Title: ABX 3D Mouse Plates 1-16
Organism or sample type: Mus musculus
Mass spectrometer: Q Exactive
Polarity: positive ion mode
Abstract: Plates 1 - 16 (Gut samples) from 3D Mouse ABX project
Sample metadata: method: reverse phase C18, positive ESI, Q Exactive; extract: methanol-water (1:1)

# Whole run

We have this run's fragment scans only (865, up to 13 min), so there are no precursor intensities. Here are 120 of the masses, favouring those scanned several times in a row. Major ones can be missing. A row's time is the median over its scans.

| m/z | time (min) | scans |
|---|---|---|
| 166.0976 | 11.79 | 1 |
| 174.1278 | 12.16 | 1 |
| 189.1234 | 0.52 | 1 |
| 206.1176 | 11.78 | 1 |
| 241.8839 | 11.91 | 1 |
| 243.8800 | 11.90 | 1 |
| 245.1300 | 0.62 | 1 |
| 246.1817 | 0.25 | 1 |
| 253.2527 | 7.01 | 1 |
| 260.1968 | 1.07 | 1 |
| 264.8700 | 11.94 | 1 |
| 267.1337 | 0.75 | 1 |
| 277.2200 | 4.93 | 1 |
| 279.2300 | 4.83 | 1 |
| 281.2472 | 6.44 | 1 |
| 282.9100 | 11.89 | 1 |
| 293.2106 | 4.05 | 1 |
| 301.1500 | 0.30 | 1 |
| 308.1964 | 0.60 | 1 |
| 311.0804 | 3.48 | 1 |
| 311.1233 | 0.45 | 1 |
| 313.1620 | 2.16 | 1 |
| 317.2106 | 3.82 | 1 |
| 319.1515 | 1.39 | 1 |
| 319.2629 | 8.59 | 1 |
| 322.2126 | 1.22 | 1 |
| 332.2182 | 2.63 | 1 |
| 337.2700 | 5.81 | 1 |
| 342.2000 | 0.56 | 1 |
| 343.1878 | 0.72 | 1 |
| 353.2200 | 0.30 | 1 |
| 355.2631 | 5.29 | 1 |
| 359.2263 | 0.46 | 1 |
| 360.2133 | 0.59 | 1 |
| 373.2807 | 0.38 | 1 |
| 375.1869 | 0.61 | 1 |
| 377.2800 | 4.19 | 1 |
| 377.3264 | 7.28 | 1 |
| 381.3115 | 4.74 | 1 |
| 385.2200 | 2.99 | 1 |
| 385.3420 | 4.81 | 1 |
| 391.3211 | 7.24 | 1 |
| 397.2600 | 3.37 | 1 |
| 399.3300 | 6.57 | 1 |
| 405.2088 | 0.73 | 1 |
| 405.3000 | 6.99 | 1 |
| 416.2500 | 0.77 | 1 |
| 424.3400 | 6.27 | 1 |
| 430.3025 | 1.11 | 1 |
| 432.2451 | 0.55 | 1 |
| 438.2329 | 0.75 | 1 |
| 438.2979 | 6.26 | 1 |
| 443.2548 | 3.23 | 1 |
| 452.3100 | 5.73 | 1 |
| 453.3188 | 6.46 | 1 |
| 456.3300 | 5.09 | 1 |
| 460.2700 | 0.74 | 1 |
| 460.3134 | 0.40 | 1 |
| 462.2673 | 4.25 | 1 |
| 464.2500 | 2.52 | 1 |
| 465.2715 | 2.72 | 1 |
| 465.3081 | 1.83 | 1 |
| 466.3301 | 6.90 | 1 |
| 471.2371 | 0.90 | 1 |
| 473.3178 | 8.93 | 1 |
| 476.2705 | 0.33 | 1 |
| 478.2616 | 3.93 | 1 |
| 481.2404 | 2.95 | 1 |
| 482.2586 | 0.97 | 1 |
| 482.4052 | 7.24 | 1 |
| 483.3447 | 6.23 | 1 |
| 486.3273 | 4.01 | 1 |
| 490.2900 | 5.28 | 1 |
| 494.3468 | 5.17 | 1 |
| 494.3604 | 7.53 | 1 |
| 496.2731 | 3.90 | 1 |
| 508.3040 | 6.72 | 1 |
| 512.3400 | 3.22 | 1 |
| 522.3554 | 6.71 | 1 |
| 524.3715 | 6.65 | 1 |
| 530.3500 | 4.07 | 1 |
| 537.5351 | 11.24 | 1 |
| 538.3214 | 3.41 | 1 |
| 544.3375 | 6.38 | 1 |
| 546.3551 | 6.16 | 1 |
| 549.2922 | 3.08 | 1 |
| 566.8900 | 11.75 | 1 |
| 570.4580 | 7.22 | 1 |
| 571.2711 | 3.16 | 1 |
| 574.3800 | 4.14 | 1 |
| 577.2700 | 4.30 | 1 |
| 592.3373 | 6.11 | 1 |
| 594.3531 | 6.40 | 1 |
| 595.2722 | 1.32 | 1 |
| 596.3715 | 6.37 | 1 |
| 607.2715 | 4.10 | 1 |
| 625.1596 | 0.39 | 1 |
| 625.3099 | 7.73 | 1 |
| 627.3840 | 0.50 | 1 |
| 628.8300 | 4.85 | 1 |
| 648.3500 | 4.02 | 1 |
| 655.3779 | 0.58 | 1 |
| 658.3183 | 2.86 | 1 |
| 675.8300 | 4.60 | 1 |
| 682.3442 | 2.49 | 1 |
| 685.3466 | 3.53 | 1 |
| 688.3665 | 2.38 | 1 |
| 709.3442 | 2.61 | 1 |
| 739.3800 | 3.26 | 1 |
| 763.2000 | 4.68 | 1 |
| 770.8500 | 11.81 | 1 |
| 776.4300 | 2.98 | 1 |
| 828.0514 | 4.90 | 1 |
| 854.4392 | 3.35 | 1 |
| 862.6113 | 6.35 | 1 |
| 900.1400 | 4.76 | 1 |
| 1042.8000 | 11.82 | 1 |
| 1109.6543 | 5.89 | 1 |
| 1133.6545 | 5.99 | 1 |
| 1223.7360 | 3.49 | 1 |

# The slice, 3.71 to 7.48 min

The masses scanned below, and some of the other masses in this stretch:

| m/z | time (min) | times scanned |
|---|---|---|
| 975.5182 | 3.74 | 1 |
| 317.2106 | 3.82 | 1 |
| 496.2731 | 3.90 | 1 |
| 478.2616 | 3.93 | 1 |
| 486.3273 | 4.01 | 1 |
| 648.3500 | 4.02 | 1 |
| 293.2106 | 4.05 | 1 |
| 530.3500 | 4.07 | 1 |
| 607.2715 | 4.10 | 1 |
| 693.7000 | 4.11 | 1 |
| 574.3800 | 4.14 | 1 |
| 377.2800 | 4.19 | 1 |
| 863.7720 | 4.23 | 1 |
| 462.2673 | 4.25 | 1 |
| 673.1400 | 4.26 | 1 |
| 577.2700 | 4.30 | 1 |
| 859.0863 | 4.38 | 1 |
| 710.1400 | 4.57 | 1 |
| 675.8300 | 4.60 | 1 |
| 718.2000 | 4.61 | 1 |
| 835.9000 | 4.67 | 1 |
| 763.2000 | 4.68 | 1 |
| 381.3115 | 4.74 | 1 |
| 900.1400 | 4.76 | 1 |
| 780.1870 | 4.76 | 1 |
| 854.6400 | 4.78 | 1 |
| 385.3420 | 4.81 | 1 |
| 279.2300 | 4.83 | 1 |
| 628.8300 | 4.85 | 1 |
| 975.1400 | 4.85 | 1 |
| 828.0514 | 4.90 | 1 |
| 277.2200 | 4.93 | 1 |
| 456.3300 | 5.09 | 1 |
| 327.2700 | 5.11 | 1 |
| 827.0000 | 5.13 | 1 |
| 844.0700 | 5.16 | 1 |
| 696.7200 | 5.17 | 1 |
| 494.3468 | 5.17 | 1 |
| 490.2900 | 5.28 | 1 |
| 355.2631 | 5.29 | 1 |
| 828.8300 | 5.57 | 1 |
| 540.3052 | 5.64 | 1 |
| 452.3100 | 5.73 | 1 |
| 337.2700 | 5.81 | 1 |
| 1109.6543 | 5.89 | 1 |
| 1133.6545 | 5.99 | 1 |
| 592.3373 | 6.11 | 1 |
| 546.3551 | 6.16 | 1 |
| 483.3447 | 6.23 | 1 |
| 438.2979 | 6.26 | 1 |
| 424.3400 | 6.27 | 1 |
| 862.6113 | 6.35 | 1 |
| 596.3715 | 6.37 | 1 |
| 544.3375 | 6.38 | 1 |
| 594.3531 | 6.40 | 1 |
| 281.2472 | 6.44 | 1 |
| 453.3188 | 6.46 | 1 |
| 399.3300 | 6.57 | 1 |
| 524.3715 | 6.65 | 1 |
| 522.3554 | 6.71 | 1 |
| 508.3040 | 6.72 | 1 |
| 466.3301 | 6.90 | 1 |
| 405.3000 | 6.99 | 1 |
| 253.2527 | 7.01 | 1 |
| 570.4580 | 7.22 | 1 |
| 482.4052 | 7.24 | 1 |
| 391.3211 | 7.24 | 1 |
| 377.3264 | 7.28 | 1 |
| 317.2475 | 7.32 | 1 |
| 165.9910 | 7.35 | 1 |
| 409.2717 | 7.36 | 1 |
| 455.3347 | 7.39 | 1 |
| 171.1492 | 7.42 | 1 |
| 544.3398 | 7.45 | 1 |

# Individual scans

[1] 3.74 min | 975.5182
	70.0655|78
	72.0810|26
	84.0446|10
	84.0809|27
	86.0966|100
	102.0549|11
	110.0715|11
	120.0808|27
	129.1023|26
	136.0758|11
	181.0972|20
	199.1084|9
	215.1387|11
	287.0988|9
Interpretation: C48H72N8NaO12+; most likely C24H36N4O6 as [2M+Na]+. No structure assigned. This ion alone may not settle the call.
Peaks:
- 70.0655 C4H8N+
- 72.0810 C4H10N+
- 84.0446 C4H6NO+
- 84.0809 C5H10N+
- 86.0966 C5H12N+
- 102.0549 C4H8NO2+
- 110.0715 C5H8N3+
- 120.0808 C8H10N+
- 136.0758 C8H10NO+
- 181.0972 C9H13N2O2+
- 199.1084 C9H15N2O3+
- 215.1387 C10H19N2O3+

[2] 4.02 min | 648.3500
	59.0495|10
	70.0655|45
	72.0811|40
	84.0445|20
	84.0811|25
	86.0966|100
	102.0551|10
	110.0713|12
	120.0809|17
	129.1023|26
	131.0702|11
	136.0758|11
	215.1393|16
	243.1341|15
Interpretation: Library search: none. No formula scored well. Small ions: 136.0758 C8H10NO+, 131.0702 C6H11O3+, 120.0809 C8H10N+, 110.0713 C5H8N3+, 102.0551 C4H8NO2+, 86.0966 C5H12N+, 84.0811 C5H10N+, 84.0445 C4H6NO+, 72.0811 C4H10N+, 70.0655 C4H8N+, 59.0495 C3H7O+.

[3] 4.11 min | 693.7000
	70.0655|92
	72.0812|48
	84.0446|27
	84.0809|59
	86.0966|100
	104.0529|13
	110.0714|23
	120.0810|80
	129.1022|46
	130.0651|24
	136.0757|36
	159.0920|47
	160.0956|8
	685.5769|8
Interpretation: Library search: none. Ranked ion formulas (unconfirmed): C48H89N2+, score 0.12. Small ions: 159.0920 C10H11N2+, 136.0757 C8H10NO+, 130.0651 C9H8N+, 120.0810 C8H10N+, 110.0714 C5H8N3+, 86.0966 C5H12N+, 84.0809 C5H10N+, 84.0446 C4H6NO+, 72.0812 C4H10N+, 70.0655 C4H8N+.

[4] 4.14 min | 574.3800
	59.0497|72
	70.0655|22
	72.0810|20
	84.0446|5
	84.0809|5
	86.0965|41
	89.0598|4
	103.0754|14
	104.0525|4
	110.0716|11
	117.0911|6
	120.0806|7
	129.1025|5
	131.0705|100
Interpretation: Composition C26H56NO12+; not identified further.
Peaks:
- 59.0497 C3H7O+
- 89.0598 C4H9O2+
- 103.0754 C5H11O2+
- 117.0911 C6H13O2+
- 131.0705 C6H11O3+

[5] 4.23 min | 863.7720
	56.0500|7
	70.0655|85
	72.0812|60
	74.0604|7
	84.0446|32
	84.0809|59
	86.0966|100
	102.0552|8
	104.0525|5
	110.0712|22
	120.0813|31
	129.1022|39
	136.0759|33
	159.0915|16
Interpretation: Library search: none. No formula scored well. Small ions: 159.0915 C10H11N2+, 136.0759 C8H10NO+, 120.0813 C8H10N+, 110.0712 C5H8N3+, 102.0552 C4H8NO2+, 86.0966 C5H12N+, 84.0809 C5H10N+, 84.0446 C4H6NO+, 74.0604 C3H8NO+, 72.0812 C4H10N+, 70.0655 C4H8N+, 56.0500 C3H6N+.

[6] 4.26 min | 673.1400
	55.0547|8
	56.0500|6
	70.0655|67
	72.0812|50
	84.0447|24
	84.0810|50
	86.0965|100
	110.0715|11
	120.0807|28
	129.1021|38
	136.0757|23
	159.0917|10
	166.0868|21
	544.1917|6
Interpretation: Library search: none. No formula scored well. Small ions: 166.0868 C9H12NO2+, 159.0917 C10H11N2+, 136.0757 C8H10NO+, 120.0807 C8H10N+, 110.0715 C5H8N3+, 86.0965 C5H12N+, 84.0810 C5H10N+, 84.0447 C4H6NO+, 72.0812 C4H10N+, 70.0655 C4H8N+, 56.0500 C3H6N+, 55.0547 C4H7+.

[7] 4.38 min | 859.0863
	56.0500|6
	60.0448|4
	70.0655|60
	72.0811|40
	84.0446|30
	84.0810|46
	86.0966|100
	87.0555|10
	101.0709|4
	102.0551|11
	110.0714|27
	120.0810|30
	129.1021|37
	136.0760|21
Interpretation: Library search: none. No formula scored well. Small ions: 136.0760 C8H10NO+, 120.0810 C8H10N+, 110.0714 C5H8N3+, 102.0551 C4H8NO2+, 87.0555 C3H7N2O+, 86.0966 C5H12N+, 84.0810 C5H10N+, 84.0446 C4H6NO+, 72.0811 C4H10N+, 70.0655 C4H8N+, 56.0500 C3H6N+.

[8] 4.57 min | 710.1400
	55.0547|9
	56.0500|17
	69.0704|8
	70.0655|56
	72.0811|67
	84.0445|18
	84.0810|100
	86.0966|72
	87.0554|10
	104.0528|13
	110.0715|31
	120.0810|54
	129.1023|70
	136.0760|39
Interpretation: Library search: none. Ranked ion formulas (unconfirmed): C18H36N3O24S+, score 0.08. Small ions: 136.0760 C8H10NO+, 120.0810 C8H10N+, 110.0715 C5H8N3+, 87.0554 C3H7N2O+, 86.0966 C5H12N+, 84.0810 C5H10N+, 84.0445 C4H6NO+, 72.0811 C4H10N+, 70.0655 C4H8N+, 69.0704 C5H9+, 56.0500 C3H6N+, 55.0547 C4H7+.

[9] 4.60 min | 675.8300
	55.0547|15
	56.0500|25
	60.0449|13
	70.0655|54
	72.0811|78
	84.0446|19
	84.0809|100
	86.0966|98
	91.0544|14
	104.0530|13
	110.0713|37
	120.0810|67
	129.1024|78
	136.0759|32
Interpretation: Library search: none. No formula scored well. Small ions: 136.0759 C8H10NO+, 120.0810 C8H10N+, 110.0713 C5H8N3+, 91.0544 C7H7+, 86.0966 C5H12N+, 84.0809 C5H10N+, 84.0446 C4H6NO+, 72.0811 C4H10N+, 70.0655 C4H8N+, 60.0449 C2H6NO+, 56.0500 C3H6N+, 55.0547 C4H7+.

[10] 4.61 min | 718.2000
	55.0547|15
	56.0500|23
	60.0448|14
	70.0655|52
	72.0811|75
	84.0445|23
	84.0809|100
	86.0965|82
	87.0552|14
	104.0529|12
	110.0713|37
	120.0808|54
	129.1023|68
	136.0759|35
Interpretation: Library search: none. No formula scored well. Small ions: 136.0759 C8H10NO+, 120.0808 C8H10N+, 110.0713 C5H8N3+, 87.0552 C3H7N2O+, 86.0965 C5H12N+, 84.0809 C5H10N+, 84.0445 C4H6NO+, 72.0811 C4H10N+, 70.0655 C4H8N+, 60.0448 C2H6NO+, 56.0500 C3H6N+, 55.0547 C4H7+.

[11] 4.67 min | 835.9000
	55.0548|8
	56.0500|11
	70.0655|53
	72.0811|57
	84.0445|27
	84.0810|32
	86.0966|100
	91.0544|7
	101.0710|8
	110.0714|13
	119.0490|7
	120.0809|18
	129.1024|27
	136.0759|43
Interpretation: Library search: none. No formula scored well. Small ions: 136.0759 C8H10NO+, 120.0809 C8H10N+, 110.0714 C5H8N3+, 101.0710 C4H9N2O+, 91.0544 C7H7+, 86.0966 C5H12N+, 84.0810 C5H10N+, 84.0445 C4H6NO+, 72.0811 C4H10N+, 70.0655 C4H8N+, 56.0500 C3H6N+, 55.0548 C4H7+.

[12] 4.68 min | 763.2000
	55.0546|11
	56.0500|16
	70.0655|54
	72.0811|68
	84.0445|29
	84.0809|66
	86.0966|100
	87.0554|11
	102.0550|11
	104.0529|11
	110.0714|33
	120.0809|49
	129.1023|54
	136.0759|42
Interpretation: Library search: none. No formula scored well. Small ions: 136.0759 C8H10NO+, 120.0809 C8H10N+, 110.0714 C5H8N3+, 102.0550 C4H8NO2+, 87.0554 C3H7N2O+, 86.0966 C5H12N+, 84.0809 C5H10N+, 84.0445 C4H6NO+, 72.0811 C4H10N+, 70.0655 C4H8N+, 56.0500 C3H6N+, 55.0546 C4H7+.

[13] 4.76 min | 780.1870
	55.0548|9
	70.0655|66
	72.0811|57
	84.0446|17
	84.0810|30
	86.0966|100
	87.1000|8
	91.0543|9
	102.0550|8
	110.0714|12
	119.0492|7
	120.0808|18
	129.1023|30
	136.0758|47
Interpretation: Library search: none. No formula scored well. Small ions: 136.0758 C8H10NO+, 120.0808 C8H10N+, 110.0714 C5H8N3+, 102.0550 C4H8NO2+, 91.0543 C7H7+, 86.0966 C5H12N+, 84.0810 C5H10N+, 84.0446 C4H6NO+, 72.0811 C4H10N+, 70.0655 C4H8N+, 55.0548 C4H7+.

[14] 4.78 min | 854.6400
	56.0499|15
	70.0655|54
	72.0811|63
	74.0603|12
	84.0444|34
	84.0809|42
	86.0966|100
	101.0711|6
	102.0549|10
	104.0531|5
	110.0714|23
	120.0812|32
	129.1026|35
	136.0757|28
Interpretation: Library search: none. No formula scored well. Small ions: 136.0757 C8H10NO+, 120.0812 C8H10N+, 110.0714 C5H8N3+, 102.0549 C4H8NO2+, 101.0711 C4H9N2O+, 86.0966 C5H12N+, 84.0809 C5H10N+, 84.0444 C4H6NO+, 74.0603 C3H8NO+, 72.0811 C4H10N+, 70.0655 C4H8N+, 56.0499 C3H6N+.

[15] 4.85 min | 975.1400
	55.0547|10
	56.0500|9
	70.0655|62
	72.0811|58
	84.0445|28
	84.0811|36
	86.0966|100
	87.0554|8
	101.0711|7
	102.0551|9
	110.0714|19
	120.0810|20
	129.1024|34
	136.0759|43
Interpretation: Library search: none. No formula scored well. Small ions: 136.0759 C8H10NO+, 120.0810 C8H10N+, 110.0714 C5H8N3+, 102.0551 C4H8NO2+, 101.0711 C4H9N2O+, 87.0554 C3H7N2O+, 86.0966 C5H12N+, 84.0811 C5H10N+, 84.0445 C4H6NO+, 72.0811 C4H10N+, 70.0655 C4H8N+, 56.0500 C3H6N+, 55.0547 C4H7+.

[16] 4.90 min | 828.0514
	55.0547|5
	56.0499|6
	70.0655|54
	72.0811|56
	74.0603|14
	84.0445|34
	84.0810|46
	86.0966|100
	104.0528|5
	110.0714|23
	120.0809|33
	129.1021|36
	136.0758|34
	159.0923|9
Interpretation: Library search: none. No formula scored well. Small ions: 159.0923 C10H11N2+, 136.0758 C8H10NO+, 120.0809 C8H10N+, 110.0714 C5H8N3+, 86.0966 C5H12N+, 84.0810 C5H10N+, 84.0445 C4H6NO+, 74.0603 C3H8NO+, 72.0811 C4H10N+, 70.0655 C4H8N+, 56.0499 C3H6N+, 55.0547 C4H7+.

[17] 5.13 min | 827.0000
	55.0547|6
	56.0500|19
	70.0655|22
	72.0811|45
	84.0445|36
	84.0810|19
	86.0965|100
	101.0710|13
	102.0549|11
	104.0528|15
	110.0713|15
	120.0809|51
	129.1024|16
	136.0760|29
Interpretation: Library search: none. No formula scored well. Small ions: 136.0760 C8H10NO+, 120.0809 C8H10N+, 110.0713 C5H8N3+, 102.0549 C4H8NO2+, 101.0710 C4H9N2O+, 86.0965 C5H12N+, 84.0810 C5H10N+, 84.0445 C4H6NO+, 72.0811 C4H10N+, 70.0655 C4H8N+, 56.0500 C3H6N+, 55.0547 C4H7+.

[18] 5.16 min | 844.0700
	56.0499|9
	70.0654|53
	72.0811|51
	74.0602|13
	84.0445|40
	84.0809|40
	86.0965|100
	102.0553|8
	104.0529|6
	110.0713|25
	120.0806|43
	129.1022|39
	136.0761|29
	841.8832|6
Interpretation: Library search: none. No formula scored well. Small ions: 136.0761 C8H10NO+, 120.0806 C8H10N+, 110.0713 C5H8N3+, 102.0553 C4H8NO2+, 86.0965 C5H12N+, 84.0809 C5H10N+, 84.0445 C4H6NO+, 74.0602 C3H8NO+, 72.0811 C4H10N+, 70.0654 C4H8N+, 56.0499 C3H6N+.

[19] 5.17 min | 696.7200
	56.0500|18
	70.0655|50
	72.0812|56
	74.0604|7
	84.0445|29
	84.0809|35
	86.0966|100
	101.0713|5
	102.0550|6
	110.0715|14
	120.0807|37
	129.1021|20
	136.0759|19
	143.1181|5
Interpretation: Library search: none. Ranked ion formulas (unconfirmed): C45H94NO3+, score 0.20. Small ions: 143.1181 C7H15N2O+, 136.0759 C8H10NO+, 120.0807 C8H10N+, 110.0715 C5H8N3+, 102.0550 C4H8NO2+, 86.0966 C5H12N+, 84.0809 C5H10N+, 84.0445 C4H6NO+, 74.0604 C3H8NO+, 72.0812 C4H10N+, 70.0655 C4H8N+, 56.0500 C3H6N+.

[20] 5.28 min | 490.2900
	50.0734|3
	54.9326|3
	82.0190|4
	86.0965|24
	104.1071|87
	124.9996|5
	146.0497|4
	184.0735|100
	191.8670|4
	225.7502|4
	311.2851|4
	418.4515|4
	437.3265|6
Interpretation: C24H45NO7P+; most likely C24H44NO7P as [M+H]+. No structure assigned. Class: Glycerophospholipids.
Peaks:
- 86.0965 C5H12N+
- 104.1071 C5H14NO+
- 124.9996 C2H6O4P+
- 184.0735 C5H15NO4P+

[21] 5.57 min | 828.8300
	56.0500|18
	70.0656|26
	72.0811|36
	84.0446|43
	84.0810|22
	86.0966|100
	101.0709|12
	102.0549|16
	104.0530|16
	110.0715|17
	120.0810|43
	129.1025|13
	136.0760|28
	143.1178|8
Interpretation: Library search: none. No formula scored well. Small ions: 143.1178 C7H15N2O+, 136.0760 C8H10NO+, 120.0810 C8H10N+, 110.0715 C5H8N3+, 102.0549 C4H8NO2+, 101.0709 C4H9N2O+, 86.0966 C5H12N+, 84.0810 C5H10N+, 84.0446 C4H6NO+, 72.0811 C4H10N+, 70.0656 C4H8N+, 56.0500 C3H6N+.

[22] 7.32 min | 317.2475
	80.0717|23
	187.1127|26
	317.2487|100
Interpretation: C21H33O2+; most likely C21H32O2 as [M+H]+. No structure assigned. This scan alone may not settle the call.
Peaks:
- 187.1127 C13H15O+
- 317.2487 C21H33O2+ precursor

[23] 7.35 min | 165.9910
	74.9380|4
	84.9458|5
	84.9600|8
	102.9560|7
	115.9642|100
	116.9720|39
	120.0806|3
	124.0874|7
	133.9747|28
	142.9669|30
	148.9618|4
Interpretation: Likely inorganic or metal-containing ion.

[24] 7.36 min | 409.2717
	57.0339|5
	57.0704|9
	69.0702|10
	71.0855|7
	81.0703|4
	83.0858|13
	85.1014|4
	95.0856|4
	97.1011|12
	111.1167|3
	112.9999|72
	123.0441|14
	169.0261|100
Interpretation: C20H42O6P+; most likely C20H41O6P as [M+H]+. No structure assigned.
Chance of each structure for C20H41O6P [M+H]+:
- CCCCCCCCCCCCCCCC1OCC(COP(=O)(O)OC)O1 (in silico) (0.19)
- something else (0.81)
Peaks:
- 57.0339 C3H5O+
- 57.0704 C4H9+
- 69.0702 C5H9+
- 71.0855 C5H11+
- 83.0858 C6H11+
- 95.0856 C7H11+
- 97.1011 C7H13+
- 112.9999 CH6O4P+
- 123.0441 C7H7O2+
- 169.0261 C4H10O5P+

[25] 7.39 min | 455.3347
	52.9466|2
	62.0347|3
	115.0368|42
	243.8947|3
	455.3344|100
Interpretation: Ion formula probably C24H48NaO6+.
Peaks:
- 115.0368 C3H8NaO3+
- 455.3344 C24H48NaO6+ precursor

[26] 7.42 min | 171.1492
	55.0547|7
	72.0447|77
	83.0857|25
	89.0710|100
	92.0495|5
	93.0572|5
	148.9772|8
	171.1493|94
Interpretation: Tentatively 3-Cyclohexyl-1,1-dimethylurea, CN(C)C(=O)NC1CCCCC1 (C9H18N2O, [M+H]+).
Chance of each structure for C9H18N2O [M+H]+:
- 3-Cyclohexyl-1,1-dimethylurea, CN(C)C(=O)NC1CCCCC1 (0.59)
- something else (0.41)
Peaks:
- 55.0547 C4H7+
- 72.0447 C3H6NO+ loss of C6H13N
- 83.0857 C6H11+ loss of C3H8N2O
- 89.0710 C3H9N2O+ loss of C6H10
- 92.0495 C6H6N+
- 171.1493 C9H19N2O+ precursor

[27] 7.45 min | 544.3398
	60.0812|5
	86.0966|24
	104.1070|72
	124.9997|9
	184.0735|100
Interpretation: Tentatively the lipid LPC 20:4 (C28H50NO7P, [M+H]+).
Peaks:
- 60.0812 C3H10N+
- 86.0966 C5H12N+
- 104.1070 C5H14NO+
- 124.9997 C2H6O4P+
- 184.0735 C5H15NO4P+

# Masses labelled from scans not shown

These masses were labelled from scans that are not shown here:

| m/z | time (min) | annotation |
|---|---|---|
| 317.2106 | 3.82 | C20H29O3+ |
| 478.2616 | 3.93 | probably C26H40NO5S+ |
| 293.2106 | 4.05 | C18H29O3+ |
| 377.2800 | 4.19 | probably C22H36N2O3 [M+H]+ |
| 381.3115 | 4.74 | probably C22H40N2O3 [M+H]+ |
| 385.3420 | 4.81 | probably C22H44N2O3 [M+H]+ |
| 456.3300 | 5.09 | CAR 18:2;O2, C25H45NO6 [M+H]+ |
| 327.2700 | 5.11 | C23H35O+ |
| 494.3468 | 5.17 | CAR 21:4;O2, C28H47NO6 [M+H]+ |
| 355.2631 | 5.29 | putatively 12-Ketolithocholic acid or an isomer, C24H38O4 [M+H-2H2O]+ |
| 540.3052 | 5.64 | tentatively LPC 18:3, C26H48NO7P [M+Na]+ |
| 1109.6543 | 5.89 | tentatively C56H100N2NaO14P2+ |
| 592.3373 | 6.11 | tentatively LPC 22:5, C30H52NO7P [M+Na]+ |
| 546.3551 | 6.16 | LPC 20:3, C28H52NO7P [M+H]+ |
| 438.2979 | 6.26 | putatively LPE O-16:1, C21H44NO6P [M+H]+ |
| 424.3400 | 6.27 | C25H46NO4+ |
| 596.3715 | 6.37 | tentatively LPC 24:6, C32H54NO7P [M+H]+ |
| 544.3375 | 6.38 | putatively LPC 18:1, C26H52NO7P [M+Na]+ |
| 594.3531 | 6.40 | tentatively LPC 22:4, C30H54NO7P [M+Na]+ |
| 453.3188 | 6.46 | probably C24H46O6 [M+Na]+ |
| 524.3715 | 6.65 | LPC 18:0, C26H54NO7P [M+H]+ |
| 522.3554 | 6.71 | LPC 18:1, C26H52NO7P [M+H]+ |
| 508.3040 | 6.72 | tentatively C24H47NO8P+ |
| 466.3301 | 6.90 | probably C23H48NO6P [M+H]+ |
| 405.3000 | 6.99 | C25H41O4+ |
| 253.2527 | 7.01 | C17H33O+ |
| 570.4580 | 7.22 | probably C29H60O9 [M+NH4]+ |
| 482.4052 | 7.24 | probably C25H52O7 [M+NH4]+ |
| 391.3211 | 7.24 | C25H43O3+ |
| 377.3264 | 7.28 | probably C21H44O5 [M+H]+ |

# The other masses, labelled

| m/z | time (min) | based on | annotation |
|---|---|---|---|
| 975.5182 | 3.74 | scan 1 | probably C24H36N4O6 [2M+Na]+ |
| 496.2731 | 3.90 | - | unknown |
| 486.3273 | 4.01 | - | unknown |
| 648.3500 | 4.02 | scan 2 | unknown |
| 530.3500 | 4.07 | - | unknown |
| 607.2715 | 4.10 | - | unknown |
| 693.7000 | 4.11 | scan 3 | unknown |
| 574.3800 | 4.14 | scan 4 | C26H56NO12+ |
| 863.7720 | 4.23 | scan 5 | unknown |
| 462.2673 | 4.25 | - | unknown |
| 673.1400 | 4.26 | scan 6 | unknown |
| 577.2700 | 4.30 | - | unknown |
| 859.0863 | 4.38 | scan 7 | unknown |
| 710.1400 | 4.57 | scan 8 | unknown |
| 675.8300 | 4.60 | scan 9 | unknown |
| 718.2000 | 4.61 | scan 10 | unknown |
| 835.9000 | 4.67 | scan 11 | unknown |
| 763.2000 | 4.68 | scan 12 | unknown |
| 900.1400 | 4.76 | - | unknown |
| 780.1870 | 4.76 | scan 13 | unknown |
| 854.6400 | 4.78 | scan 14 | unknown |
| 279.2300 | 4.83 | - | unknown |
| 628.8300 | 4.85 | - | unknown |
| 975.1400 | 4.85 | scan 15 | unknown |
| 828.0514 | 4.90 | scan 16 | unknown |
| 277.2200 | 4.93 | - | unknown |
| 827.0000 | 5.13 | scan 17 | unknown |
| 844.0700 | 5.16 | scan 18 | unknown |
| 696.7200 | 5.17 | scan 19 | unknown |
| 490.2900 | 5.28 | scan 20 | probably C24H44NO7P [M+H]+ |
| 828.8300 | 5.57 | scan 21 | unknown |
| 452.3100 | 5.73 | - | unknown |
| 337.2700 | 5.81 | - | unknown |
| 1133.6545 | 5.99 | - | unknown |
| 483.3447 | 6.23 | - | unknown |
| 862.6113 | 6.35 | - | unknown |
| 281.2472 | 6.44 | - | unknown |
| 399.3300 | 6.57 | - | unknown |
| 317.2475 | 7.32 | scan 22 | probably C21H32O2 [M+H]+ |
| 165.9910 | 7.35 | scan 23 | probably an inorganic or metal-containing ion |
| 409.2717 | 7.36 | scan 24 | probably C20H41O6P [M+H]+ |
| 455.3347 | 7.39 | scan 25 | tentatively C24H48NaO6+ |
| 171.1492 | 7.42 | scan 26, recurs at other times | tentatively 3-Cyclohexyl-1,1-dimethylurea, C9H18N2O [M+H]+ (perhaps background, or a peak's tail) |
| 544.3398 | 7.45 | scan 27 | tentatively LPC 20:4, C28H50NO7P [M+H]+ |